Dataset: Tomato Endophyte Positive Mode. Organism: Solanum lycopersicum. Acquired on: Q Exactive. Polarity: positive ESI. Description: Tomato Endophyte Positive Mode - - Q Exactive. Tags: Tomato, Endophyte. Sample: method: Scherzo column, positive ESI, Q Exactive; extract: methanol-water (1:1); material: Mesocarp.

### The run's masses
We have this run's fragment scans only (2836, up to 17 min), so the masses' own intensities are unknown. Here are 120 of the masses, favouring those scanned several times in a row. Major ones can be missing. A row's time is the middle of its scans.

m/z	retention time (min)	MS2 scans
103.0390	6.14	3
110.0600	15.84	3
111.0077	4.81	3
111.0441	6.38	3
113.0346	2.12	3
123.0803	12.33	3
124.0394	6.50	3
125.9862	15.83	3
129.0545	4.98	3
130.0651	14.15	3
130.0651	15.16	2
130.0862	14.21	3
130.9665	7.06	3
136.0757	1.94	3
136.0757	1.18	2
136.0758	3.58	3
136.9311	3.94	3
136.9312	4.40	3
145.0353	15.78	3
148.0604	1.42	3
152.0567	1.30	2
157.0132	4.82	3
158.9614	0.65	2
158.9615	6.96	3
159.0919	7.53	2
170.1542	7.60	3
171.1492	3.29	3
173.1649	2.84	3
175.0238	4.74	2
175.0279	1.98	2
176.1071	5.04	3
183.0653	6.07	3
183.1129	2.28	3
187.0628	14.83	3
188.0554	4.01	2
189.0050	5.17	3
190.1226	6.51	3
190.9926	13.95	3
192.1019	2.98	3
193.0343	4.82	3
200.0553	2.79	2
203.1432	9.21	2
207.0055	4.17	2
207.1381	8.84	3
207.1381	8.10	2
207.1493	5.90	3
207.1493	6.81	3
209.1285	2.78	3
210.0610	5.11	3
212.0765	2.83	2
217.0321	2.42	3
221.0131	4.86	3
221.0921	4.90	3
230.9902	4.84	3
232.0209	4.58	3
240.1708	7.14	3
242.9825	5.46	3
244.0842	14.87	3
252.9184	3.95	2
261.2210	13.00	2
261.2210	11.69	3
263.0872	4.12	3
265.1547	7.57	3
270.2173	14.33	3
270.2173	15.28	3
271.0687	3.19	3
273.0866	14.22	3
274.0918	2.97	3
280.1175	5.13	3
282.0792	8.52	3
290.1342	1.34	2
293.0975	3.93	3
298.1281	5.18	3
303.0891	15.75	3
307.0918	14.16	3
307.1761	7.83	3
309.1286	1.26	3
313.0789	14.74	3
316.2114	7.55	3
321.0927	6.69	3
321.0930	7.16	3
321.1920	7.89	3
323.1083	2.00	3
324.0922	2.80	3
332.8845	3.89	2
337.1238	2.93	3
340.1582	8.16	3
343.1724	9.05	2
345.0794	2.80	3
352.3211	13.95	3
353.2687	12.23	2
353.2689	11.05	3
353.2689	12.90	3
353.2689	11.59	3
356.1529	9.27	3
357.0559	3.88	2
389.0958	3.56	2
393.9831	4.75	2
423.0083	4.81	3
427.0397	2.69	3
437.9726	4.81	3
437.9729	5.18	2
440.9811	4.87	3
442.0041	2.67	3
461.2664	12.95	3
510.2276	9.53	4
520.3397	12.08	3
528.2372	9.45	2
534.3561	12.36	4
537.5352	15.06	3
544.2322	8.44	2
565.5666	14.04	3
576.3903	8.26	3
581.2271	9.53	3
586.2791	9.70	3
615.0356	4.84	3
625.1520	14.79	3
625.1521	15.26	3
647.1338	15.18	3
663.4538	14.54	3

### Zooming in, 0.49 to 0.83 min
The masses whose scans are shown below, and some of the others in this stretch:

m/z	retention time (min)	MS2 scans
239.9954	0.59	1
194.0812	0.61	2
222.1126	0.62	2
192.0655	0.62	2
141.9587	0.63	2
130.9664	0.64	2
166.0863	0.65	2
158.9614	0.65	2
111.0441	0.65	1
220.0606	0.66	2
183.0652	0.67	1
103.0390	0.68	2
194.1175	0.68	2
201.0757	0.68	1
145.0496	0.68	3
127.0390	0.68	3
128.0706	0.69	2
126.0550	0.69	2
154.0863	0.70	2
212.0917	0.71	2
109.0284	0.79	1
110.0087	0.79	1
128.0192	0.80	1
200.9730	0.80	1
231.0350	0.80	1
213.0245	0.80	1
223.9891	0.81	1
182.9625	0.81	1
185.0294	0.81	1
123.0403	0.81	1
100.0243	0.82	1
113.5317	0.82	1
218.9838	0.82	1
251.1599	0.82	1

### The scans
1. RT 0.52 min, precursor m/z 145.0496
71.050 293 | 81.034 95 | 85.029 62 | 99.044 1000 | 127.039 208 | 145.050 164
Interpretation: Ion formula C6H9O4+; adduct and structure open.
Fragment ions: 71.050 C4H7O+ loss of C2H2O3; 81.034 C5H5O+ loss of CH2O2 + H2O; 85.029 C4H5O2+ loss of C2H4O2; 99.044 C5H7O2+ loss of CH2O2; 127.039 C6H7O3+ loss of H2O; 145.050 C6H9O4+ (precursor)

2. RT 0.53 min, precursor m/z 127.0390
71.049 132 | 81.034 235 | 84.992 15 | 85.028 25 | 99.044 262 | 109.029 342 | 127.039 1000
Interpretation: Ion formula C6H7O3+; adduct and structure open.
Fragment ions: 71.049 C4H7O+ loss of C2O2; 81.034 C5H5O+ loss of CH2O2; 84.992 C3HO3+ loss of C3H6; 85.028 C4H5O2+ loss of C2H2O; 99.044 C5H7O2+ loss of CO; 109.029 C6H5O2+ loss of H2O; 127.039 C6H7O3+ (precursor)

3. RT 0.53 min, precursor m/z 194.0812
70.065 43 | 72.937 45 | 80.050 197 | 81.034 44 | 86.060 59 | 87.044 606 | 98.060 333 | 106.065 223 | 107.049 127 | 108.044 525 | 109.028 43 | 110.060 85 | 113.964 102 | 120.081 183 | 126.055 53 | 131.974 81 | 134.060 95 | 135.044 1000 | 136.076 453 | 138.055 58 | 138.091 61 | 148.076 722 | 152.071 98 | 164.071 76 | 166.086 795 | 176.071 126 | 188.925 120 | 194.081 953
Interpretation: Ion formula C10H12NO3+; adduct and structure open.
Fragment ions: 70.065 C4H8N+; 80.050 C5H6N+; 81.034 C5H5O+; 86.060 C4H8NO+; 87.044 C4H7O2+; 98.060 C5H8NO+ loss of C5H4O2; 106.065 C7H8N+ loss of C3H4O3; 107.049 C7H7O+ loss of C3H5NO2; 108.044 C6H6NO+ loss of C4H6O2; 109.028 C6H5O2+ loss of C4H7NO; 110.060 C6H8NO+ loss of C4H4O2; 120.081 C8H10N+ loss of C2H2O3; 126.055 C6H8NO2+ loss of C4H4O; 134.060 C8H8NO+ loss of C2H4O2; 135.044 C8H7O2+ loss of C2H5NO; 136.076 C8H10NO+ loss of C2H2O2; 138.055 C7H8NO2+ loss of C3H4O; 138.091 C8H12NO+ loss of C2O2; 148.076 C9H10NO+ loss of CH2O2; 152.071 C8H10NO2+ loss of C2H2O; 164.071 C9H10NO2+ loss of CH2O; 166.086 C9H12NO2+ loss of CO; 176.071 C10H10NO2+ loss of H2O; 194.081 C10H12NO3+ (precursor)

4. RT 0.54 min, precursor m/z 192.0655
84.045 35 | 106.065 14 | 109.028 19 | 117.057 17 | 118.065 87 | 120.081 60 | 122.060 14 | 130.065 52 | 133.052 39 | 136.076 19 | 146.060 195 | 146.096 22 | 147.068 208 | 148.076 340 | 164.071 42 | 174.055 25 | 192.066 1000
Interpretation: Ion formula C10H10NO3+; adduct and structure open.
Fragment ions: 84.045 C4H6NO+; 106.065 C7H8N+ loss of C3H2O3; 109.028 C6H5O2+ loss of C4H5NO; 118.065 C8H8N+ loss of C2H2O3; 120.081 C8H10N+ loss of C2O3; 122.060 C7H8NO+ loss of C3H2O2; 130.065 C9H8N+ loss of CH2O3; 133.052 C8H7NO+•; 136.076 C8H10NO+ loss of C2O2; 146.060 C9H8NO+ loss of CH2O2; 147.068 C9H9NO+•; 148.076 C9H10NO+ loss of CO2; 164.071 C9H10NO2+ loss of CO; 174.055 C10H8NO2+ loss of H2O; 192.066 C10H10NO3+ (precursor)

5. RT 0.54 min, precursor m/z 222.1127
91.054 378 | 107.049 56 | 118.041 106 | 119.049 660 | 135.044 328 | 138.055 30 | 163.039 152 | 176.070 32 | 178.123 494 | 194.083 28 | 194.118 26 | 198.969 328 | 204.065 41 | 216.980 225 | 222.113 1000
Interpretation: Ion formula C12H16NO3+; adduct and structure open.
Fragment ions: 91.054 C7H7+; 107.049 C7H7O+; 118.041 C8H6O+•; 119.049 C8H7O+; 135.044 C8H7O2+ loss of C4H9NO; 138.055 C7H8NO2+ loss of C5H8O; 163.039 C9H7O3+ loss of C3H9N; 176.070 C10H10NO2+ loss of C2H6O; 178.123 C11H16NO+ loss of CO2; 194.118 C11H16NO2+ loss of CO; 222.113 C12H16NO3+ (precursor)

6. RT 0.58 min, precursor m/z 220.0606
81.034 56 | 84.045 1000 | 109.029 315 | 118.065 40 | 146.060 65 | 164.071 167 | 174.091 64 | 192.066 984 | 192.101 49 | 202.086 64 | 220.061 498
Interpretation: Ion formula C11H10NO4+; adduct and structure open. Likely class: Carboxylic acids and derivatives.
Fragment ions: 81.034 C5H5O+; 84.045 C4H6NO+; 109.029 C6H5O2+; 118.065 C8H8N+; 146.060 C9H8NO+ loss of C2H2O3; 164.071 C9H10NO2+ loss of C2O2; 192.066 C10H10NO3+ loss of CO; 220.061 C11H10NO4+ (precursor)

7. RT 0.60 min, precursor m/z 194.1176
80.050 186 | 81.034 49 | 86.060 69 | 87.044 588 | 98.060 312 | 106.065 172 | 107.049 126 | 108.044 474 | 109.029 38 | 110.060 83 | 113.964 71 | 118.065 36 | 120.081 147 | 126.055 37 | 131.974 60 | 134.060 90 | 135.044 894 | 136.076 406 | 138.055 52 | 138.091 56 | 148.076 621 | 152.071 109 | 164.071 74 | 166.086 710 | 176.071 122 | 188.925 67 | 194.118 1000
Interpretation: Ion formula C11H16NO2+; adduct and structure open.
Fragment ions: 80.050 C5H6N+; 81.034 C5H5O+; 86.060 C4H8NO+; 87.044 C4H7O2+; 98.060 C5H8NO+ loss of C6H8O; 106.065 C7H8N+ loss of C4H8O2; 107.049 C7H7O+ loss of C4H9NO; 108.044 C6H6NO+ loss of C5H10O; 109.029 C6H5O2+ loss of C5H11N; 110.060 C6H8NO+ loss of C5H8O; 118.065 C8H8N+ loss of C3H8O2; 120.081 C8H10N+ loss of C3H6O2; 126.055 C6H8NO2+ loss of C5H8; 134.060 C8H8NO+ loss of C3H8O; 135.044 C8H7O2+ loss of C3H9N; 136.076 C8H10NO+ loss of C3H6O; 138.055 C7H8NO2+ loss of C4H8; 138.091 C8H12NO+ loss of C3H4O; 148.076 C9H10NO+ loss of C2H6O; 152.071 C8H10NO2+ loss of C3H6; 164.071 C9H10NO2+ loss of C2H6; 166.086 C9H12NO2+ loss of C2H4; 194.118 C11H16NO2+ (precursor)

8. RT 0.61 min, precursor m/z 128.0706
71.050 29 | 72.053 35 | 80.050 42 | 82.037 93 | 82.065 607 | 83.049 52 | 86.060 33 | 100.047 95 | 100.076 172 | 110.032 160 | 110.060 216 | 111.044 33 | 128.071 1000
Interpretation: Ion formula C6H10NO2+; adduct and structure open.
Fragment ions: 71.050 C4H7O+ loss of C2H3NO; 80.050 C5H6N+ loss of CH4O2; 82.065 C5H8N+ loss of CH2O2; 83.049 C5H7O+ loss of CH3NO; 86.060 C4H8NO+ loss of C2H2O; 100.076 C5H10NO+ loss of CO; 110.060 C6H8NO+ loss of H2O; 111.044 C6H7O2+ loss of NH3; 128.071 C6H10NO2+ (precursor)

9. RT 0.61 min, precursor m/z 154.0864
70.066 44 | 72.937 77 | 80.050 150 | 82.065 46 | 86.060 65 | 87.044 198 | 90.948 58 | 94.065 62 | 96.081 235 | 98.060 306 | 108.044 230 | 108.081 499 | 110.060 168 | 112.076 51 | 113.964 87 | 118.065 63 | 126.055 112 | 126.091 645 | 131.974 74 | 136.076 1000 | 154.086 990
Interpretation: Ion formula C8H12NO2+; adduct and structure open.
Fragment ions: 70.066 C4H8N+ loss of C4H4O2; 80.050 C5H6N+ loss of C3H6O2; 82.065 C5H8N+ loss of C3H4O2; 86.060 C4H8NO+ loss of C4H4O; 87.044 C4H7O2+ loss of C4H5N; 94.065 C6H8N+ loss of C2H4O2; 96.081 C6H10N+ loss of C2H2O2; 98.060 C5H8NO+ loss of C3H4O; 108.044 C6H6NO+ loss of C2H6O; 108.081 C7H10N+ loss of CH2O2; 110.060 C6H8NO+ loss of C2H4O; 112.076 C6H10NO+ loss of C2H2O; 118.065 C8H8N+ loss of 2 H2O; 126.055 C6H8NO2+ loss of C2H4; 126.091 C7H12NO+ loss of CO; 136.076 C8H10NO+ loss of H2O; 154.086 C8H12NO2+ (precursor)

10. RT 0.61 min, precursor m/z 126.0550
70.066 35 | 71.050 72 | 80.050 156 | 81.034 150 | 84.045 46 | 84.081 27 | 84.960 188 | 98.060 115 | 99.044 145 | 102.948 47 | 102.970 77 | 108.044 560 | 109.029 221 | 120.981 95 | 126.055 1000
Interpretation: C6H8NO2+; most likely C6H7NO2 as [M+H]+. No structure assigned. Likely class: Phenols.
Candidates for C6H7NO2 [M+H]+, with the chance of each: 4-aminobenzene-1,3-diol, Nc1ccc(O)cc1O: 0.07; 4-Aminocatechol, Nc1ccc(O)c(O)c1: 0.07; 3-aminobenzene-1,2-diol, Nc1cccc(O)c1O: 0.07; 2-aminobenzene-1,3-diol, Nc1c(O)cccc1O: 0.05; aminohydroquinone, Nc1cc(O)ccc1O: 0.04; other: 0.70
Fragment ions: 70.066 C4H8N+ loss of C2O2; 71.050 C4H7O+ loss of C2HNO; 80.050 C5H6N+ loss of CH2O2; 81.034 C5H5O+ loss of CH3NO; 84.045 C4H6NO+ loss of C2H2O; 98.060 C5H8NO+ loss of CO; 99.044 C5H7O2+ loss of HCN; 108.044 C6H6NO+ loss of H2O; 109.029 C6H5O2+ loss of NH3; 126.055 C6H8NO2+ (precursor)

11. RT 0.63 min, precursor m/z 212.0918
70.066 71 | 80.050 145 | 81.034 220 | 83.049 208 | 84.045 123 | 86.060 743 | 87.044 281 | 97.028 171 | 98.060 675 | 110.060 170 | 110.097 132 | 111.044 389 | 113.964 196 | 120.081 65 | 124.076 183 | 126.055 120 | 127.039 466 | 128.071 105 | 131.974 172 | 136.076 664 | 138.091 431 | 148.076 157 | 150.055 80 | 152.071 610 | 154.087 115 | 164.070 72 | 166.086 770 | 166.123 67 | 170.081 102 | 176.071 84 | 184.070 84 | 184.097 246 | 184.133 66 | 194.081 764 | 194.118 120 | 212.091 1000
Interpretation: Ion formula C10H14NO4+; adduct and structure open.
Fragment ions: 70.066 C4H8N+; 80.050 C5H6N+; 81.034 C5H5O+; 83.049 C5H7O+; 84.045 C4H6NO+; 86.060 C4H8NO+; 87.044 C4H7O2+; 97.028 C5H5O2+; 98.060 C5H8NO+; 110.060 C6H8NO+; 110.097 C7H12N+; 111.044 C6H7O2+; 120.081 C8H10N+ loss of C2H4O4; 124.076 C7H10NO+ loss of C3H4O3; 126.055 C6H8NO2+ loss of C4H6O2; 127.039 C6H7O3+ loss of C4H7NO; 128.071 C6H10NO2+ loss of C4H4O2; 136.076 C8H10NO+ loss of C2H4O3; 138.091 C8H12NO+ loss of C2H2O3; 148.076 C9H10NO+ loss of CH2O2 + H2O; 150.055 C8H8NO2+ loss of C2H6O2; 152.071 C8H10NO2+ loss of C2H4O2; 154.087 C8H12NO2+ loss of C2H2O2; 164.070 C9H10NO2+ loss of CH4O2; 166.086 C9H12NO2+ loss of CH2O2; 170.081 C8H12NO3+ loss of C2H2O; 176.071 C10H10NO2+ loss of 2 H2O; 184.097 C9H14NO3+ loss of CO; 194.081 C10H12NO3+ loss of H2O; 212.091 C10H14NO4+ (precursor)

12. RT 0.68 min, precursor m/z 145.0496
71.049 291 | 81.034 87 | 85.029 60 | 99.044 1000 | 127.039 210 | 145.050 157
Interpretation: Ion formula C6H9O4+; adduct and structure open.
Fragment ions: 71.049 C4H7O+ loss of C2H2O3; 81.034 C5H5O+ loss of CH2O2 + H2O; 85.029 C4H5O2+ loss of C2H4O2; 99.044 C5H7O2+ loss of CH2O2; 127.039 C6H7O3+ loss of H2O; 145.050 C6H9O4+ (precursor)

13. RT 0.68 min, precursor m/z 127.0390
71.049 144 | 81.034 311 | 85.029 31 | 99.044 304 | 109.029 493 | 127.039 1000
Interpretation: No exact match. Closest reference: a known compound, Cc1cc(O)c(C)o1 ([M+H]+ 113.0597), shifted by +13.9793 (+O -H2). That gives C6H6O3 ([M+H]+). Most simply CH2 oxidized to a carbonyl, position undetermined. The scaffold is a hypothesis.
Fragment ions: 71.049 C4H7O+ loss of C2O2; 81.034 C5H5O+ loss of CH2O2; 85.029 C4H5O2+ loss of C2H2O; 99.044 C5H7O2+ loss of CO; 109.029 C6H5O2+ loss of H2O; 127.039 C6H7O3+ (precursor)

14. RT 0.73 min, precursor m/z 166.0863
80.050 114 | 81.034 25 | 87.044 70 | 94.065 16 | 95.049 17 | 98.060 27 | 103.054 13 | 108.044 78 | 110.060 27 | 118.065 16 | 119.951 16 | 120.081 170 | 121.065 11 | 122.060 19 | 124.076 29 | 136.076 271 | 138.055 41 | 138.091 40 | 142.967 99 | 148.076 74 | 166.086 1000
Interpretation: Ion formula C9H12NO2+; adduct and structure open.
Fragment ions: 80.050 C5H6N+ loss of C4H6O2; 81.034 C5H5O+ loss of C4H7NO; 87.044 C4H7O2+ loss of C5H5N; 94.065 C6H8N+ loss of C3H4O2; 95.049 C6H7O+ loss of C3H5NO; 98.060 C5H8NO+ loss of C4H4O; 103.054 C8H7+ loss of CH5NO2; 108.044 C6H6NO+ loss of C3H6O; 110.060 C6H8NO+ loss of C3H4O; 118.065 C8H8N+ loss of CH4O2; 120.081 C8H10N+ loss of CH2O2; 121.065 C8H9O+ loss of CH3NO; 122.060 C7H8NO+ loss of C2H4O; 124.076 C7H10NO+ loss of C2H2O; 136.076 C8H10NO+ loss of CH2O; 138.055 C7H8NO2+ loss of C2H4; 138.091 C8H12NO+ loss of CO; 148.076 C9H10NO+ loss of H2O; 166.086 C9H12NO2+ (precursor)

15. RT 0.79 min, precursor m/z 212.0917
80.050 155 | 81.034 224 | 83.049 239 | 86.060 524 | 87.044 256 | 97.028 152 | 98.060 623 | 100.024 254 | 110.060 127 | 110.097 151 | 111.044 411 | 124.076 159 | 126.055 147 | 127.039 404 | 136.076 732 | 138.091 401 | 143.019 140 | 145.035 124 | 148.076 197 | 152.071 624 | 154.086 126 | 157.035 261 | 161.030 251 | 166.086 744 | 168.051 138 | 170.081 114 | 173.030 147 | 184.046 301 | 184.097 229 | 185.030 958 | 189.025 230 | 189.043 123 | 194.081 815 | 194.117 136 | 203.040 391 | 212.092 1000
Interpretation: Ion formula C10H14NO4+; adduct and structure open.
Fragment ions: 80.050 C5H6N+; 81.034 C5H5O+; 83.049 C5H7O+; 86.060 C4H8NO+; 87.044 C4H7O2+; 97.028 C5H5O2+; 98.060 C5H8NO+; 110.060 C6H8NO+; 110.097 C7H12N+; 111.044 C6H7O2+; 124.076 C7H10NO+ loss of C3H4O3; 126.055 C6H8NO2+ loss of C4H6O2; 127.039 C6H7O3+ loss of C4H7NO; 136.076 C8H10NO+ loss of C2H4O3; 138.091 C8H12NO+ loss of C2H2O3; 148.076 C9H10NO+ loss of CH2O2 + H2O; 152.071 C8H10NO2+ loss of C2H4O2; 154.086 C8H12NO2+ loss of C2H2O2; 166.086 C9H12NO2+ loss of CH2O2; 170.081 C8H12NO3+ loss of C2H2O; 184.097 C9H14NO3+ loss of CO; 194.081 C10H12NO3+ loss of H2O; 212.092 C10H14NO4+ (precursor)

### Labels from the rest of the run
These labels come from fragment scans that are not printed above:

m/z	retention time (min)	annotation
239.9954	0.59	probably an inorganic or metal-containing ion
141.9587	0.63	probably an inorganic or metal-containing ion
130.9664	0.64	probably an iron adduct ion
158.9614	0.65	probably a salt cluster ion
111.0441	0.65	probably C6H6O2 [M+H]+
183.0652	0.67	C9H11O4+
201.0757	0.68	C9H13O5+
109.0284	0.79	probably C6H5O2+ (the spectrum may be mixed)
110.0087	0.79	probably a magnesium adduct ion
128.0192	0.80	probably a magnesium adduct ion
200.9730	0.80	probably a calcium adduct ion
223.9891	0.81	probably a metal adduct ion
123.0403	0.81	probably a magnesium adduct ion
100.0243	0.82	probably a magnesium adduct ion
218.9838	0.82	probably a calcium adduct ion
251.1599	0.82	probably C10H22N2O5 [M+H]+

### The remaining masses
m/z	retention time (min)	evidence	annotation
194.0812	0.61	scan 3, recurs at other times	C10H12NO3+ (perhaps background, or a peak's tail)
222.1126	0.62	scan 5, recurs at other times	C12H16NO3+ (perhaps background, or a peak's tail)
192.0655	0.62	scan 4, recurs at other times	C10H10NO3+ (perhaps background, or a peak's tail)
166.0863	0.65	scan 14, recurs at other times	C9H12NO2+ (perhaps background, or a peak's tail)
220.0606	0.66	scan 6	C11H10NO4+
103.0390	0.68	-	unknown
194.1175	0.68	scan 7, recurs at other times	C11H16NO2+ (perhaps background, or a peak's tail)
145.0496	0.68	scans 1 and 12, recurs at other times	C6H9O4+ (perhaps background, or a peak's tail)
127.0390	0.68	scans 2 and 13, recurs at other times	probably C6H6O3 [M+H]+ (perhaps background, or a peak's tail)
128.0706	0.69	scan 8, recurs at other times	C6H10NO2+ (perhaps background, or a peak's tail)
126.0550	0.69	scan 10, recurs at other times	probably C6H7NO2 [M+H]+ (perhaps background, or a peak's tail)
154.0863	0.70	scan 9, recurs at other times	C8H12NO2+ (perhaps background, or a peak's tail)
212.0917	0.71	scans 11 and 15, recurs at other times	C10H14NO4+ (perhaps background, or a peak's tail)
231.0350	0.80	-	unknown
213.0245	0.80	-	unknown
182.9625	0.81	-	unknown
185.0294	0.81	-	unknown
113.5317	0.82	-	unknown